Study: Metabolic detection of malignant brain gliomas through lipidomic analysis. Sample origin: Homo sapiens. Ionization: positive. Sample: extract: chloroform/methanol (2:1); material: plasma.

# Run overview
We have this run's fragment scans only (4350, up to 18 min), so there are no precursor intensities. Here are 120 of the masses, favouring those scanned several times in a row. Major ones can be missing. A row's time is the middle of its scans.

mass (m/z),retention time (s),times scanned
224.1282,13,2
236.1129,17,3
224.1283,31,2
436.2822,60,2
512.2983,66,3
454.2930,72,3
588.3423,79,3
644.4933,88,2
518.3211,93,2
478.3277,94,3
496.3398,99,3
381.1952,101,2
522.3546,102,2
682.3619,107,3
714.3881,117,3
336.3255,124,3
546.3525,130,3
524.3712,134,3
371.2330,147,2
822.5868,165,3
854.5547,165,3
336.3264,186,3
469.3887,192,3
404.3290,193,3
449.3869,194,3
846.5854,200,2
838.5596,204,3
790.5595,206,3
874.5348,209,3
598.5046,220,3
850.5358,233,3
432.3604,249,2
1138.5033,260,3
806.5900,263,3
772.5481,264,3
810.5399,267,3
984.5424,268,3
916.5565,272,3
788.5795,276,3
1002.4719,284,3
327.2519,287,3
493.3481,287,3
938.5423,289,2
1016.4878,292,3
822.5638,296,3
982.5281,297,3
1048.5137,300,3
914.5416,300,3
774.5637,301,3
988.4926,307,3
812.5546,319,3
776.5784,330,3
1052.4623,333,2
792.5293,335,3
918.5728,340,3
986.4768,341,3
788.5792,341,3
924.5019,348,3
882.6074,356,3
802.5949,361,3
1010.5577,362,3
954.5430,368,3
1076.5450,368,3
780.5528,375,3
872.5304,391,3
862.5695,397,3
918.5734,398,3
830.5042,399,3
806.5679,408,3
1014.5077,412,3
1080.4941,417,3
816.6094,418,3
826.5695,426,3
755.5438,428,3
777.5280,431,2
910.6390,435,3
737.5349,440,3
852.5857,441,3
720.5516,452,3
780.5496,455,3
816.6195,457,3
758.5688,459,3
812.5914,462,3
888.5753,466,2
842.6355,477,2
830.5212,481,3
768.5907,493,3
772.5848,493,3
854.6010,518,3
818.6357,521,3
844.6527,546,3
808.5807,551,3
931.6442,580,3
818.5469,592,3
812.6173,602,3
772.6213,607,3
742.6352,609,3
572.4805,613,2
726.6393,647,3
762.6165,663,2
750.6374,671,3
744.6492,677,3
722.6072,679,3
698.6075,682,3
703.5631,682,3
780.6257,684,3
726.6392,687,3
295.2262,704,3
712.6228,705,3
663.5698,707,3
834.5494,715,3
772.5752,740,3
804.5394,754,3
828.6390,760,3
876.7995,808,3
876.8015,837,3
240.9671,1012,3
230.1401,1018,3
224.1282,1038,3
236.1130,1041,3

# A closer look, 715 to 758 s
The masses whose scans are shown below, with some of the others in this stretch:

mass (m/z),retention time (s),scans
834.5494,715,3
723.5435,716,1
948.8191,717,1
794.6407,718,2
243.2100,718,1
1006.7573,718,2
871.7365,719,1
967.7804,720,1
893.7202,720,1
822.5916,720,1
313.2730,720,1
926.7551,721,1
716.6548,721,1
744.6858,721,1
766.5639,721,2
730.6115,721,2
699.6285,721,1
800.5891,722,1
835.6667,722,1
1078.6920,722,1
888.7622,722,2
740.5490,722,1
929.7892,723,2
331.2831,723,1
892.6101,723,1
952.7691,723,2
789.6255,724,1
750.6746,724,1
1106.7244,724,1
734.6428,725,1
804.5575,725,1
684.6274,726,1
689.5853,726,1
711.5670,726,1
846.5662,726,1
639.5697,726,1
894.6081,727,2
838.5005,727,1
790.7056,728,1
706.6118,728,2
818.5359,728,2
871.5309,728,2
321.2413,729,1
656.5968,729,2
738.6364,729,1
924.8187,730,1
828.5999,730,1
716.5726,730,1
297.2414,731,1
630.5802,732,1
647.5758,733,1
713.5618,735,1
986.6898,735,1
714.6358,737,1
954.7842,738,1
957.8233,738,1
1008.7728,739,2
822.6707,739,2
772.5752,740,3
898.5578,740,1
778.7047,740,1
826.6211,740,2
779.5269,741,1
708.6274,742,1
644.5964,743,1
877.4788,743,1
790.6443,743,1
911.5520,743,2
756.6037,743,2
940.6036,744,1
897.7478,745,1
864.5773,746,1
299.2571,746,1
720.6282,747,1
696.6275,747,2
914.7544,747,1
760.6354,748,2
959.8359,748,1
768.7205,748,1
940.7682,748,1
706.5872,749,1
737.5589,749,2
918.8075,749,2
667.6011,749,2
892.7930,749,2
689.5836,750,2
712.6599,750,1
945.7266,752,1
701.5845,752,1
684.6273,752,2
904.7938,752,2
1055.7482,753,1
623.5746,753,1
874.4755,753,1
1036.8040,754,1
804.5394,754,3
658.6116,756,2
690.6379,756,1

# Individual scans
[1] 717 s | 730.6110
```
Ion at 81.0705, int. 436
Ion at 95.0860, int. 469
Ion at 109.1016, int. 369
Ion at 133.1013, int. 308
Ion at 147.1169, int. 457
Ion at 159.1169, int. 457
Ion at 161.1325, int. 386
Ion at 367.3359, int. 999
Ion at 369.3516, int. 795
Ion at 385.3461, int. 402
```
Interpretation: The ion is C47H81NNaO3+. Another ion of the same compound would help confirm this. (p = 0.96)

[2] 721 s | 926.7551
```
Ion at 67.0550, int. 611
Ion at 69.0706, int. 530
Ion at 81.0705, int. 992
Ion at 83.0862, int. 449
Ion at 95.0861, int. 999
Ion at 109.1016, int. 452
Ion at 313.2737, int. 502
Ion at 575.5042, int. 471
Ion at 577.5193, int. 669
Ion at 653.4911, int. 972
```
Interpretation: Low-mass fragments fit 109.1016 C8H13+, 95.0861 C7H11+, 81.0705 C6H9+, 69.0706 C5H9+, 67.0550 C5H7+.

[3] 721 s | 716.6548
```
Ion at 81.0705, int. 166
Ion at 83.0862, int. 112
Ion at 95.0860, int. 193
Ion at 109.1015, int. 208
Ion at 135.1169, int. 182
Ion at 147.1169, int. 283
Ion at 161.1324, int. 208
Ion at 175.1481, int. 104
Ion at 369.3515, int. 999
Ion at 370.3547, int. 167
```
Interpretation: Fragments: 369.3515 C27H45+, 161.1324 C12H17+, 147.1169 C11H15+, 135.1169 C10H15+, 109.1015 C8H13+, 95.0860 C7H11+. Tentatively CCCCCCCCCCCCCCCC(=O)OC(CO)COC1CCC2(C)C(=CCC3C2CCC2(C)C(C(C)CCCC(C)C)CCC32)C1 or a related isomer (C46H82O4, [M+NH4]+). (p = 0.51). Likely class: Steroids and steroid derivatives.
Structure candidates for C46H82O4 [M+NH4]+, most likely first: CCCCCCCCCCCCCCCC(=O)OC(CO)COC1CCC2(C)C(=CCC3C2CCC2(C)C(C(C)CCCC(C)C)CCC32)C1 (0.36); CCCCCCCCCCCCCCCC(=O)OCC(O)COC1CCC2(C)C(=CCC3C2CCC2(C)C(C(C)CCCC(C)C)CCC32)C1 (in silico) (0.03); not listed (0.61)

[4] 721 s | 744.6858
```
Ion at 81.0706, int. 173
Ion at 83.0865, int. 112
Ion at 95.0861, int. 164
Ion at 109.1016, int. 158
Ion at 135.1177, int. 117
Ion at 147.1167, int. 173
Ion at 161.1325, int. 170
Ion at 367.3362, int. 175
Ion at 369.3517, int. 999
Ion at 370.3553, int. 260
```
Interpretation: Peaks explained: 369.3517 C27H45+, 367.3362 C27H43+, 147.1167 C11H15+. Tentative composition C48H90NO4+. (p = 0.59).
Structure candidates for C48H86O4 [M+NH4]+, most likely first: CCCCCCCCCCCCCCCCCC(=O)OC(CO)COC1CCC2(C)C(=CCC3C2CCC2(C)C(C(C)CCCC(C)C)CCC32)C1 (0.41); not listed (0.59)

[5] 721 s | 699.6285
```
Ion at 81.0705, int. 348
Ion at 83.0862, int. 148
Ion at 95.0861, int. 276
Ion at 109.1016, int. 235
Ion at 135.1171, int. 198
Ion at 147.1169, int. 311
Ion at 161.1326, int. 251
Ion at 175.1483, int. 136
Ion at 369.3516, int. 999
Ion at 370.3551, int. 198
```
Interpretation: Appears at about the same time as scan 3, and the two masses fit one molecule, C46H82O4, as [M+NH4]+ there and [M+H]+ here. That would make the ion C46H83O4+.

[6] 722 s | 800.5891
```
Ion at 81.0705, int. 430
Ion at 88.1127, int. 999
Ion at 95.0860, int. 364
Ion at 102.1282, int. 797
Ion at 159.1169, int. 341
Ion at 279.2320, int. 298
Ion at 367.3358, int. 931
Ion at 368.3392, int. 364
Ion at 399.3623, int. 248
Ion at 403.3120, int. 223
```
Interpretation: Low-mass fragments fit 102.1282 C6H16N+, 95.0860 C7H11+, 88.1127 C5H14N+, 81.0705 C6H9+.

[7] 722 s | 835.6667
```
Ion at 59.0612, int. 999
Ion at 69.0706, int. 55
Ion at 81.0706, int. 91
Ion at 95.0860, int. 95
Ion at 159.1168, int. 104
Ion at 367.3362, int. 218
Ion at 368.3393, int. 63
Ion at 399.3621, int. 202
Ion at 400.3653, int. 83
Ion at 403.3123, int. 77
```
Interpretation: Low-mass fragments fit 95.0860 C7H11+, 81.0706 C6H9+, 69.0706 C5H9+, 59.0612 C2H7N2+.

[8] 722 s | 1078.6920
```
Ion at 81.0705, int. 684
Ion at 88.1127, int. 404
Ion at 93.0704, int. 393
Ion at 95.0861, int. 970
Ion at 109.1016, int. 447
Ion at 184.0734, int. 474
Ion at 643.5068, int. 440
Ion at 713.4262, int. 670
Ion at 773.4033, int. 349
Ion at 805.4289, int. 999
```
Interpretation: Low-mass fragments fit 109.1016 C8H13+, 95.0861 C7H11+, 93.0704 C7H9+, 88.1127 C5H14N+, 81.0705 C6H9+.

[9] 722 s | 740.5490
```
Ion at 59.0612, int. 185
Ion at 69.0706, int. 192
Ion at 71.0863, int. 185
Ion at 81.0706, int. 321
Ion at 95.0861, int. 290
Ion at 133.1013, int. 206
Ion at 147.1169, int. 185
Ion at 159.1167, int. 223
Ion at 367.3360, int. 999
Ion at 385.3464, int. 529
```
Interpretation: Low-mass fragments fit 95.0861 C7H11+, 81.0706 C6H9+, 71.0863 C5H11+, 69.0706 C5H9+, 59.0612 C2H7N2+.

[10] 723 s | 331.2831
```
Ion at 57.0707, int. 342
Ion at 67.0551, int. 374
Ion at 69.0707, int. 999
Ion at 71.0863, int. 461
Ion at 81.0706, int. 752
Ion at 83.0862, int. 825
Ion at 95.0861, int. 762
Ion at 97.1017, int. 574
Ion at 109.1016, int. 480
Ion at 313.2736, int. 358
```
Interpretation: Neutral losses: H2O to 313.2736. Fragment formulas: 95.0861 C7H11+, 83.0862 C6H11+, 69.0707 C5H9+. Ion C19H39O4+, likely [M+H]+ of C19H38O4; structure open. (p = 0.98). Likely class: Fatty Acyls.
Structure candidates for C19H38O4 [M+H]+, most likely first: methyl 9,18-dihydroxyoctadecanoate, COC(=O)CCCCCCCC(O)CCCCCCCCCO (0.18); methyl 10,18-dihydroxyoctadecanoate, COC(=O)CCCCCCCCC(O)CCCCCCCCO (0.16); methyl 9,10-dihydroxyoctadecanoate, CCCCCCCCC(O)C(O)CCCCCCCC(=O)OC (0.04); not listed (0.62)

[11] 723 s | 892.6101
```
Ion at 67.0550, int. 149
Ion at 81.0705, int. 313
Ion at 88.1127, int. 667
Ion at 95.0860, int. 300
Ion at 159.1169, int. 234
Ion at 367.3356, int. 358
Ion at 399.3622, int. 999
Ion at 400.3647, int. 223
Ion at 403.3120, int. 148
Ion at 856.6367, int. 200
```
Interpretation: Neutral losses: HCl to 856.6367. Low-mass fragments fit 95.0860 C7H11+, 88.1127 C5H14N+, 81.0705 C6H9+, 67.0550 C5H7+.

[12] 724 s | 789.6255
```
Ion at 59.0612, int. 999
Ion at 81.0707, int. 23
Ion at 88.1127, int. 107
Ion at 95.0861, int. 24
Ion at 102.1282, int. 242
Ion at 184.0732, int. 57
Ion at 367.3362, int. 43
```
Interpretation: Low-mass fragments fit 102.1282 C6H16N+, 88.1127 C5H14N+, 59.0612 C2H7N2+.

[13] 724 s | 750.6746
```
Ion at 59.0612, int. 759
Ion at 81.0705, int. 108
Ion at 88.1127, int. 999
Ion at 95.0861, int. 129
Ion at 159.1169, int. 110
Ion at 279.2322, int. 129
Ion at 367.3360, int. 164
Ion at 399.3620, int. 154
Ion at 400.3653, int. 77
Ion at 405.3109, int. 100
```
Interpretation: Low-mass fragments fit 95.0861 C7H11+, 88.1127 C5H14N+, 81.0705 C6H9+, 59.0612 C2H7N2+.

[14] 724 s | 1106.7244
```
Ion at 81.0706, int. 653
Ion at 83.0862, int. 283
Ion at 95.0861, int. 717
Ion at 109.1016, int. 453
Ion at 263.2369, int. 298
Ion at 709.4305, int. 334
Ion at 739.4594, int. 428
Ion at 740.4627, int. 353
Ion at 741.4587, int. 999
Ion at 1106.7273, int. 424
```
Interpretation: Low-mass fragments fit 109.1016 C8H13+, 95.0861 C7H11+, 83.0862 C6H11+, 81.0706 C6H9+.

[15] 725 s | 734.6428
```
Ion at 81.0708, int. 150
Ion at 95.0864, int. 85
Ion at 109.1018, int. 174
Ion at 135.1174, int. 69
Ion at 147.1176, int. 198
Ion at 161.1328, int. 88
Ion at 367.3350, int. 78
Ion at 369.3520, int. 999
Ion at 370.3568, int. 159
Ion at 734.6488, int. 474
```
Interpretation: Ion C49H84NO3+, likely [M+NH4]+ of C49H80O3; structure open. (p = 0.93). Likely class: Steroids and steroid derivatives.
Structure candidates for C49H80O3 [M+NH4]+, most likely first: CCCCCc1oc(C=CCCCCCCCCC(=O)OC2CCC3(C)C(=CCC4C3CCC3(C)C(C(C)CCCC(C)C)CCC43)C2)c(C)c1C (0.22); not listed (0.78)

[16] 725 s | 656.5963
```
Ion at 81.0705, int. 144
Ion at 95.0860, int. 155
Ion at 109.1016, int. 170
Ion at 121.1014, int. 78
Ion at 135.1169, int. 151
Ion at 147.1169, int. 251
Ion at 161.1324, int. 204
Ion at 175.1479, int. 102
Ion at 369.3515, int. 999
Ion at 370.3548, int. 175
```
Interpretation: Tentative formulas, best first: C43H78NO3+, score 0.76. Under C43H78NO3+: peaks explained: 369.3515 C27H45+, 161.1324 C12H17+, 147.1169 C11H15+, 109.1016 C8H13+.

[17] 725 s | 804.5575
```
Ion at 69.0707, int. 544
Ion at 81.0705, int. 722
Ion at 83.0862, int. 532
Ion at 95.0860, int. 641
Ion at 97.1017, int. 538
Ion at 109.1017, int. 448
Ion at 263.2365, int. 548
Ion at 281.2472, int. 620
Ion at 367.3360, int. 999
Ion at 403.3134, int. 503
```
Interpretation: Low-mass fragments fit 97.1017 C7H13+, 95.0860 C7H11+, 83.0862 C6H11+, 81.0705 C6H9+, 69.0707 C5H9+.

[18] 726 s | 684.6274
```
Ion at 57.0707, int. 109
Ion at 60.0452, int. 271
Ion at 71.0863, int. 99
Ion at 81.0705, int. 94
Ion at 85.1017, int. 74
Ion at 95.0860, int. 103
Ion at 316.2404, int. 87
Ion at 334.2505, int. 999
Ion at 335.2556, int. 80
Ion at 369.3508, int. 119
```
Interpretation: Tentative formulas, best first: C45H82NO3+, score 0.71. Under C45H82NO3+: assigned ions: 369.3508 C27H45+, 57.0707 C4H9+.

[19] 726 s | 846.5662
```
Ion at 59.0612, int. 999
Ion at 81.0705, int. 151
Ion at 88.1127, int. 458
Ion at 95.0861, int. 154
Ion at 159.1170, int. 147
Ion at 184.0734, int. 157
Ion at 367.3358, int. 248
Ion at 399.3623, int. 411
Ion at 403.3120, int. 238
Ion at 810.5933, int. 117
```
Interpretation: Neutral losses: HCl to 810.5933. Low-mass fragments fit 95.0861 C7H11+, 88.1127 C5H14N+, 81.0705 C6H9+, 59.0612 C2H7N2+.

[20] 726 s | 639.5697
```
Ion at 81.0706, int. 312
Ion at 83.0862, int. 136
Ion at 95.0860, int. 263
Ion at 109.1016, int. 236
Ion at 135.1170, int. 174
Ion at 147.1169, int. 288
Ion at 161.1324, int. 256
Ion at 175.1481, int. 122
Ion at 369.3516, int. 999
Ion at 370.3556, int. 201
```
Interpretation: Tentative formulas, best first: C43H75O3+, score 0.65. Top candidate: [M+H]+ of C43H74O3. Under C43H75O3+: peaks explained: 369.3516 C27H45+, 161.1324 C12H17+, 147.1169 C11H15+, 109.1016 C8H13+, 95.0860 C7H11+, 81.0706 C6H9+.

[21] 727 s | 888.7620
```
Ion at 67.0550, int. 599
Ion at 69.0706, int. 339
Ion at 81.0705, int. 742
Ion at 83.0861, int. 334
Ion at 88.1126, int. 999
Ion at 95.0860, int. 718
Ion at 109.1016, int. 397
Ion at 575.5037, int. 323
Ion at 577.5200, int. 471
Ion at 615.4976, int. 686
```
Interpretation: Fragment formulas: 615.4976 C39H67O5+, 95.0860 C7H11+, 81.0705 C6H9+. The ion is C55H102NO7+. (p = 0.93)

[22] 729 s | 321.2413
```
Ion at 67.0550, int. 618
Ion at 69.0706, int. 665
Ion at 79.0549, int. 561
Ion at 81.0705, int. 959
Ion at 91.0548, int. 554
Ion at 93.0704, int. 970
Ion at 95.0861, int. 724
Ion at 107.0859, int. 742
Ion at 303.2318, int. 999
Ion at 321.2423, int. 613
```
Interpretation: Fragments: 303.2318 C20H31O2+, 107.0859 C8H11+, 93.0704 C7H9+, 81.0705 C6H9+. Ion C20H33O3+, likely [M+H]+ of C20H32O3; structure open. (p = 0.78)

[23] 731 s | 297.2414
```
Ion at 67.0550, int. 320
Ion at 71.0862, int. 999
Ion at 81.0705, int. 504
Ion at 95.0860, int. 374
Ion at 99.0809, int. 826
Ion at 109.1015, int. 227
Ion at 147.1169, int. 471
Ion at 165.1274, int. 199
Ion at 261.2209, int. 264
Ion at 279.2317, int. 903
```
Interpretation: Assigned ions: 279.2317 C18H31O2+, 147.1169 C11H15+, 99.0809 C6H11O+, 95.0860 C7H11+, 81.0705 C6H9+, 71.0862 C5H11+. The ion is C18H33O3+. (p = 1.00)

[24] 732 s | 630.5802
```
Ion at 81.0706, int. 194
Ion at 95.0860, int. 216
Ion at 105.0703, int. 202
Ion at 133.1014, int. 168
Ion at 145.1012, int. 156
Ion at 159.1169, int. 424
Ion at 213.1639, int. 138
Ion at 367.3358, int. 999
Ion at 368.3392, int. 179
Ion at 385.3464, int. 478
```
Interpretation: Low-mass fragments fit 133.1014 C10H13+, 105.0703 C8H9+, 95.0860 C7H11+, 81.0706 C6H9+.

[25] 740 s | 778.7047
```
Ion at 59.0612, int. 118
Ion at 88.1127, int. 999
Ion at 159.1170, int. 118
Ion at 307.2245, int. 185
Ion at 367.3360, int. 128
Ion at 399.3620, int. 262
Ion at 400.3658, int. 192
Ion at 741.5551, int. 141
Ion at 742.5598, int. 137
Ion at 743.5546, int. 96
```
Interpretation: Low-mass fragments fit 88.1127 C5H14N+, 59.0612 C2H7N2+.

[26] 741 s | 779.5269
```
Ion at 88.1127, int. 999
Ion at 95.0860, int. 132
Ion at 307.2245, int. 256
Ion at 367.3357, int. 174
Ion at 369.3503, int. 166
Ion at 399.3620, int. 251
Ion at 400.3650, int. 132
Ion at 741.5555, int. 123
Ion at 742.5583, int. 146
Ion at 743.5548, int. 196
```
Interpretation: Neutral losses: HCl to 743.5548. Low-mass fragments fit 95.0860 C7H11+, 88.1127 C5H14N+.

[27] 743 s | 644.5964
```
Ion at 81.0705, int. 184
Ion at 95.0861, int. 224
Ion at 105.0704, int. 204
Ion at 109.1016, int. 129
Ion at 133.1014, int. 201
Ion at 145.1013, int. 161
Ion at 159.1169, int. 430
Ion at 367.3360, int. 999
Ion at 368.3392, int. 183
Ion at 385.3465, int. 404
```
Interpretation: Tentative formulas, best first: C42H78NO3+, score 0.71. Under C42H78NO3+: assigned product ions: 385.3465 C27H45O+, 159.1169 C12H15+, 95.0861 C7H11+.

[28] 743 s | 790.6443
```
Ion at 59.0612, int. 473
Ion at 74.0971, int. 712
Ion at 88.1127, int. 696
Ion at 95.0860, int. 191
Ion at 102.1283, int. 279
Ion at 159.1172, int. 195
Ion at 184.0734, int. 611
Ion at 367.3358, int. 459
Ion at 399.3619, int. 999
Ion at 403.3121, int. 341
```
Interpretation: Low-mass fragments fit 159.1172 C12H15+, 102.1283 C6H16N+, 88.1127 C5H14N+, 74.0971 C4H12N+, 59.0612 C2H7N2+.

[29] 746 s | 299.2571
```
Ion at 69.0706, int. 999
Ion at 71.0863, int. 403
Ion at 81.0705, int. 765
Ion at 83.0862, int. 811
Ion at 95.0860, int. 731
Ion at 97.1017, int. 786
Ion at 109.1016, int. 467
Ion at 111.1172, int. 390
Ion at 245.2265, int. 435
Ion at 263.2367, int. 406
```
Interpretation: Fragment formulas: 97.1017 C7H13+, 83.0862 C6H11+, 81.0705 C6H9+, 69.0706 C5H9+. The ion is C18H35O3+. (p = 1.00)

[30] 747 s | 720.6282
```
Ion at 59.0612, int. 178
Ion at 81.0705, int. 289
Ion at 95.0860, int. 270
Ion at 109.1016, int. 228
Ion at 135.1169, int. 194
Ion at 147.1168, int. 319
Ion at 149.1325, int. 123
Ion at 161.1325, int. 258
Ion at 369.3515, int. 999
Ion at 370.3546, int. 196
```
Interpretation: Fragments: 369.3515 C27H45+, 147.1168 C11H15+. Ion C48H82NO3+, likely [M+NH4]+ of C48H78O3; structure open. (p = 0.97) Likely class: Steroids and steroid derivatives.

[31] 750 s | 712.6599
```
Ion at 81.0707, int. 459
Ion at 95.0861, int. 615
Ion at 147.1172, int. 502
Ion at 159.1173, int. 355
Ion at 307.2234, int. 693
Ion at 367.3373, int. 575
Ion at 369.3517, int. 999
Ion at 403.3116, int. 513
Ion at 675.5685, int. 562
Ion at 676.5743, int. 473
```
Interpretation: Fragments: 369.3517 C27H45+, 367.3373 C27H43+, 159.1173 C12H15+, 147.1172 C11H15+, 95.0861 C7H11+, 81.0707 C6H9+. The ion is C47H86NO3+. (p = 0.98) Likely class: Steroids and steroid derivatives.

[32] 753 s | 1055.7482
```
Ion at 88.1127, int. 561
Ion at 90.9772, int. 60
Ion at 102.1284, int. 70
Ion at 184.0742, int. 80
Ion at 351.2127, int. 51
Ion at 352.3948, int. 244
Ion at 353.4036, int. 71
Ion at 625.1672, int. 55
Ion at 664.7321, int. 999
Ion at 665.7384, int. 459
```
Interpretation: Low-mass fragments fit 102.1284 C6H16N+, 88.1127 C5H14N+.

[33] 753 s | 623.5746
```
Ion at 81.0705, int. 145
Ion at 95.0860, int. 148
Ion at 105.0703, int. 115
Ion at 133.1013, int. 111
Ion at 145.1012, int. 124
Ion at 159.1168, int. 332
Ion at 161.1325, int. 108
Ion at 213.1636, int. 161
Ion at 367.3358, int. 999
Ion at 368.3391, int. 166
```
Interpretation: Assigned product ions: 367.3358 C27H43+, 213.1636 C16H21+, 159.1168 C12H15+. Tentative composition C43H75O2+. (p = 0.76). Likely class: Steroids and steroid derivatives.
Structure candidates, most likely first: CCCCCCCCCCCCCCCC(=O)OC1CCC2(C)C(=CC=C3C2CCC2(C)C3CCC2C(C)CCCC(C)C)C1 as [M+H]+ (0.17); CCCCCCCCCCCCCCCC(=O)OC1CCC2(C)C3CCC4(C)C(C(C)CCCC(C)C)CCC4C3CC3OC32C1 as [M+H-H2O]+ (0.04); not listed (0.79)

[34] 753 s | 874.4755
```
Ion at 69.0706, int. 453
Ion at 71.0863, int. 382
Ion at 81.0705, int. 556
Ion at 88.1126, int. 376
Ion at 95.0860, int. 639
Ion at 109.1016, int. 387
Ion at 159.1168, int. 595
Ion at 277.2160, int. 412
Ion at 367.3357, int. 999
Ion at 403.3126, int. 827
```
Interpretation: Low-mass fragments fit 109.1016 C8H13+, 95.0860 C7H11+, 81.0705 C6H9+, 71.0863 C5H11+, 69.0706 C5H9+.

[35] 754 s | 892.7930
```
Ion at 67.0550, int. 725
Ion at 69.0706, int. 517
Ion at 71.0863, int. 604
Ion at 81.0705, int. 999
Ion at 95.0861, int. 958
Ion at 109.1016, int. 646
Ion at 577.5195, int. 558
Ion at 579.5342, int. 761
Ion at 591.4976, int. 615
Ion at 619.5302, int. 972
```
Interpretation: Fragments: 619.5302 C39H71O5+, 81.0705 C6H9+. Tentative composition C55H106NO7+.

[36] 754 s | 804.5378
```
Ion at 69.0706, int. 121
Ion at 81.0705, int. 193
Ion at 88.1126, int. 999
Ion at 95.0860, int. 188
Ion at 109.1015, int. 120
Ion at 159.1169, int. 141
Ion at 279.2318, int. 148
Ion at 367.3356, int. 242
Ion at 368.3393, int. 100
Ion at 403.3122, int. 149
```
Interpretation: Low-mass fragments fit 109.1015 C8H13+, 95.0860 C7H11+, 88.1126 C5H14N+, 81.0705 C6H9+, 69.0706 C5H9+.

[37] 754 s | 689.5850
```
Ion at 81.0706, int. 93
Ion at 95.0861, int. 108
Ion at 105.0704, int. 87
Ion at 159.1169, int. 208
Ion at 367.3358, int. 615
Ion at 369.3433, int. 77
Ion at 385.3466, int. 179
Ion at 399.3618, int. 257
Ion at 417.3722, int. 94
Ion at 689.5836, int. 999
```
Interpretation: Ion C45H78NaO3+, likely [M+Na]+ of C45H78O3; structure open. (p = 0.87) Likely class: Steroids and steroid derivatives. Another ion of the same compound would help confirm this.

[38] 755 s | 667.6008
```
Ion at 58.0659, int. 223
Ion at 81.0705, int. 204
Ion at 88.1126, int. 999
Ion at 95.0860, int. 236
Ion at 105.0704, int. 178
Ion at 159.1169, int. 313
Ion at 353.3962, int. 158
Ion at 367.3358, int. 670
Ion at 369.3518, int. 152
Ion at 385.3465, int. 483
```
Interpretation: Appears at about the same time as scan 37, and the two masses fit one molecule, C45H78O3, as [M+Na]+ there and [M+H]+ here. That would make the ion C45H79O3+.

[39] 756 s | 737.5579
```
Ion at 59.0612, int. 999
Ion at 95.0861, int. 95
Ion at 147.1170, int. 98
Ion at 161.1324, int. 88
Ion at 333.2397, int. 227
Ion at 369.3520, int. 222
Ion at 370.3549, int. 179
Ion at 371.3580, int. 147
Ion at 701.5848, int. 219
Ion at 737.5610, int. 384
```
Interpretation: Neutral losses: HCl to 701.5848. Low-mass fragments fit 95.0861 C7H11+, 59.0612 C2H7N2+.

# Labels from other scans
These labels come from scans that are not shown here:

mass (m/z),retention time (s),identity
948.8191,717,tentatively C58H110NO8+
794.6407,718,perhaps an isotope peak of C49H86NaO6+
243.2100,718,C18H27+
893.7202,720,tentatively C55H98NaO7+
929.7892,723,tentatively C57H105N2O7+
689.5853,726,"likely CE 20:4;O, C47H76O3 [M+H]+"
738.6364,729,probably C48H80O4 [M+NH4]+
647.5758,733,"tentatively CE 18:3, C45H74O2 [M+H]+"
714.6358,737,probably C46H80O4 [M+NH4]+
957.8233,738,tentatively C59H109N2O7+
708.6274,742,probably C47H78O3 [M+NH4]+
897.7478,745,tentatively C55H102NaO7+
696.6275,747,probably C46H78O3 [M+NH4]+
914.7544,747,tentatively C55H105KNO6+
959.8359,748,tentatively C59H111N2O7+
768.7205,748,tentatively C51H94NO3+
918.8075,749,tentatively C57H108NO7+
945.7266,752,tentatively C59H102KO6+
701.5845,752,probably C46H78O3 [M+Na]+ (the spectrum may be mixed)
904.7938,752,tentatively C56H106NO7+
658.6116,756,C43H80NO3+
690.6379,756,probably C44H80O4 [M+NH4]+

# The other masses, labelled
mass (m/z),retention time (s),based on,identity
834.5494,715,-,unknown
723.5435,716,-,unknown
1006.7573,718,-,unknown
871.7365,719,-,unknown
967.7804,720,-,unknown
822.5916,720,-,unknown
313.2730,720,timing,probably [M+H-H2O]+ of the molecule that gives 331.2831 (C19H38O4)
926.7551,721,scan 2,unknown
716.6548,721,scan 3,"tentatively CCCCCCCCCCCCCCCC(=O)OC(CO)COC1CCC2(C)C(=CCC3C2CCC2(C)C(C(C)CCCC(C)C)CCC32)C1 or an isomer, C46H82O4 [M+NH4]+"
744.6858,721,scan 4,tentatively C48H90NO4+
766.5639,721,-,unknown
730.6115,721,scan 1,probably C47H81NNaO3+
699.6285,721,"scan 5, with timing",probably [M+H]+ of the molecule that gives 716.6548 (C46H82O4)
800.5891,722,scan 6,unknown
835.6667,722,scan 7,unknown
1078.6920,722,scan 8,unknown
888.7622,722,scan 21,C55H102NO7+
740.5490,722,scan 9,unknown
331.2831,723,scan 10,probably C19H38O4 [M+H]+
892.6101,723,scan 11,unknown
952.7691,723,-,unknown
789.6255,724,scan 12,unknown
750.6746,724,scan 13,unknown
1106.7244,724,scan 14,unknown
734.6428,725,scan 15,probably C49H80O3 [M+NH4]+
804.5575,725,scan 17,unknown
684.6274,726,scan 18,unknown
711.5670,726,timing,probably [M+Na]+ of the molecule that gives 689.5853 (likely CE 20:4;O)
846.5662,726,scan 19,unknown
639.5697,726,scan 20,unknown
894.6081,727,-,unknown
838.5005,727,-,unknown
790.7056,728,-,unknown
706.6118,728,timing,probably [M+NH4]+ of the molecule that gives 689.5853 (likely CE 20:4;O)
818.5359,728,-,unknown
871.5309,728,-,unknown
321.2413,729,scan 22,probably C20H32O3 [M+H]+
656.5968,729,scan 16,unknown
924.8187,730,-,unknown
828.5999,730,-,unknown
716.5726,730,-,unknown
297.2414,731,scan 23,C18H33O3+
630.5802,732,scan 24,unknown
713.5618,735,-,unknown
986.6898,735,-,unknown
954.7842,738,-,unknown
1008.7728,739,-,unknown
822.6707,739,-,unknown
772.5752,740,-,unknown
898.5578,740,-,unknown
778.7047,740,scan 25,unknown
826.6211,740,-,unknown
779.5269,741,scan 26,unknown
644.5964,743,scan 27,unknown
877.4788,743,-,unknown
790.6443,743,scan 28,unknown
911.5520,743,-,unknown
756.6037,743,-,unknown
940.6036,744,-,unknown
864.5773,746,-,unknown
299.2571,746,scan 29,C18H35O3+
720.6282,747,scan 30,probably C48H78O3 [M+NH4]+
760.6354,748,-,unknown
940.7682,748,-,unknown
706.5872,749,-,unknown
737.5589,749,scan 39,unknown
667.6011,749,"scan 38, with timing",probably [M+H]+ of the molecule that gives 689.5836 (C45H78O3)
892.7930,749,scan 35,tentatively C55H106NO7+
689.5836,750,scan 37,probably C45H78O3 [M+Na]+
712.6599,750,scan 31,C47H86NO3+
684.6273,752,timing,probably [M+NH4]+ of the molecule that gives 689.5836 (C45H78O3)
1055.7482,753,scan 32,unknown
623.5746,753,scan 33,tentatively C43H75O2+
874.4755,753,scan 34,unknown
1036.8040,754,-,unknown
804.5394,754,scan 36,unknown

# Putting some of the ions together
- At 721 s, 2 masses probably come from one molecule, tentatively CCCCCCCCCCCCCCCC(=O)OC(CO)COC1CCC2(C)C(=CCC3C2CCC2(C)C(C(C)CCCC(C)C)CCC32)C1 or an isomer (C46H82O4): 716.6548 [M+NH4]+ and 699.6285 [M+H]+.
- At 723 s, 2 masses probably come from one molecule, C19H38O4: 331.2831 [M+H]+ and 313.2730 [M+H-H2O]+.
- At 726 s, 3 masses probably come from one molecule, likely CE 20:4;O (C47H76O3): 689.5853 [M+H]+, 711.5670 [M+Na]+ and 706.6118 [M+NH4]+.
- At 750 s, 3 masses probably come from one molecule, C45H78O3: 689.5836 [M+Na]+, 667.6011 [M+H]+ and 684.6273 [M+NH4]+.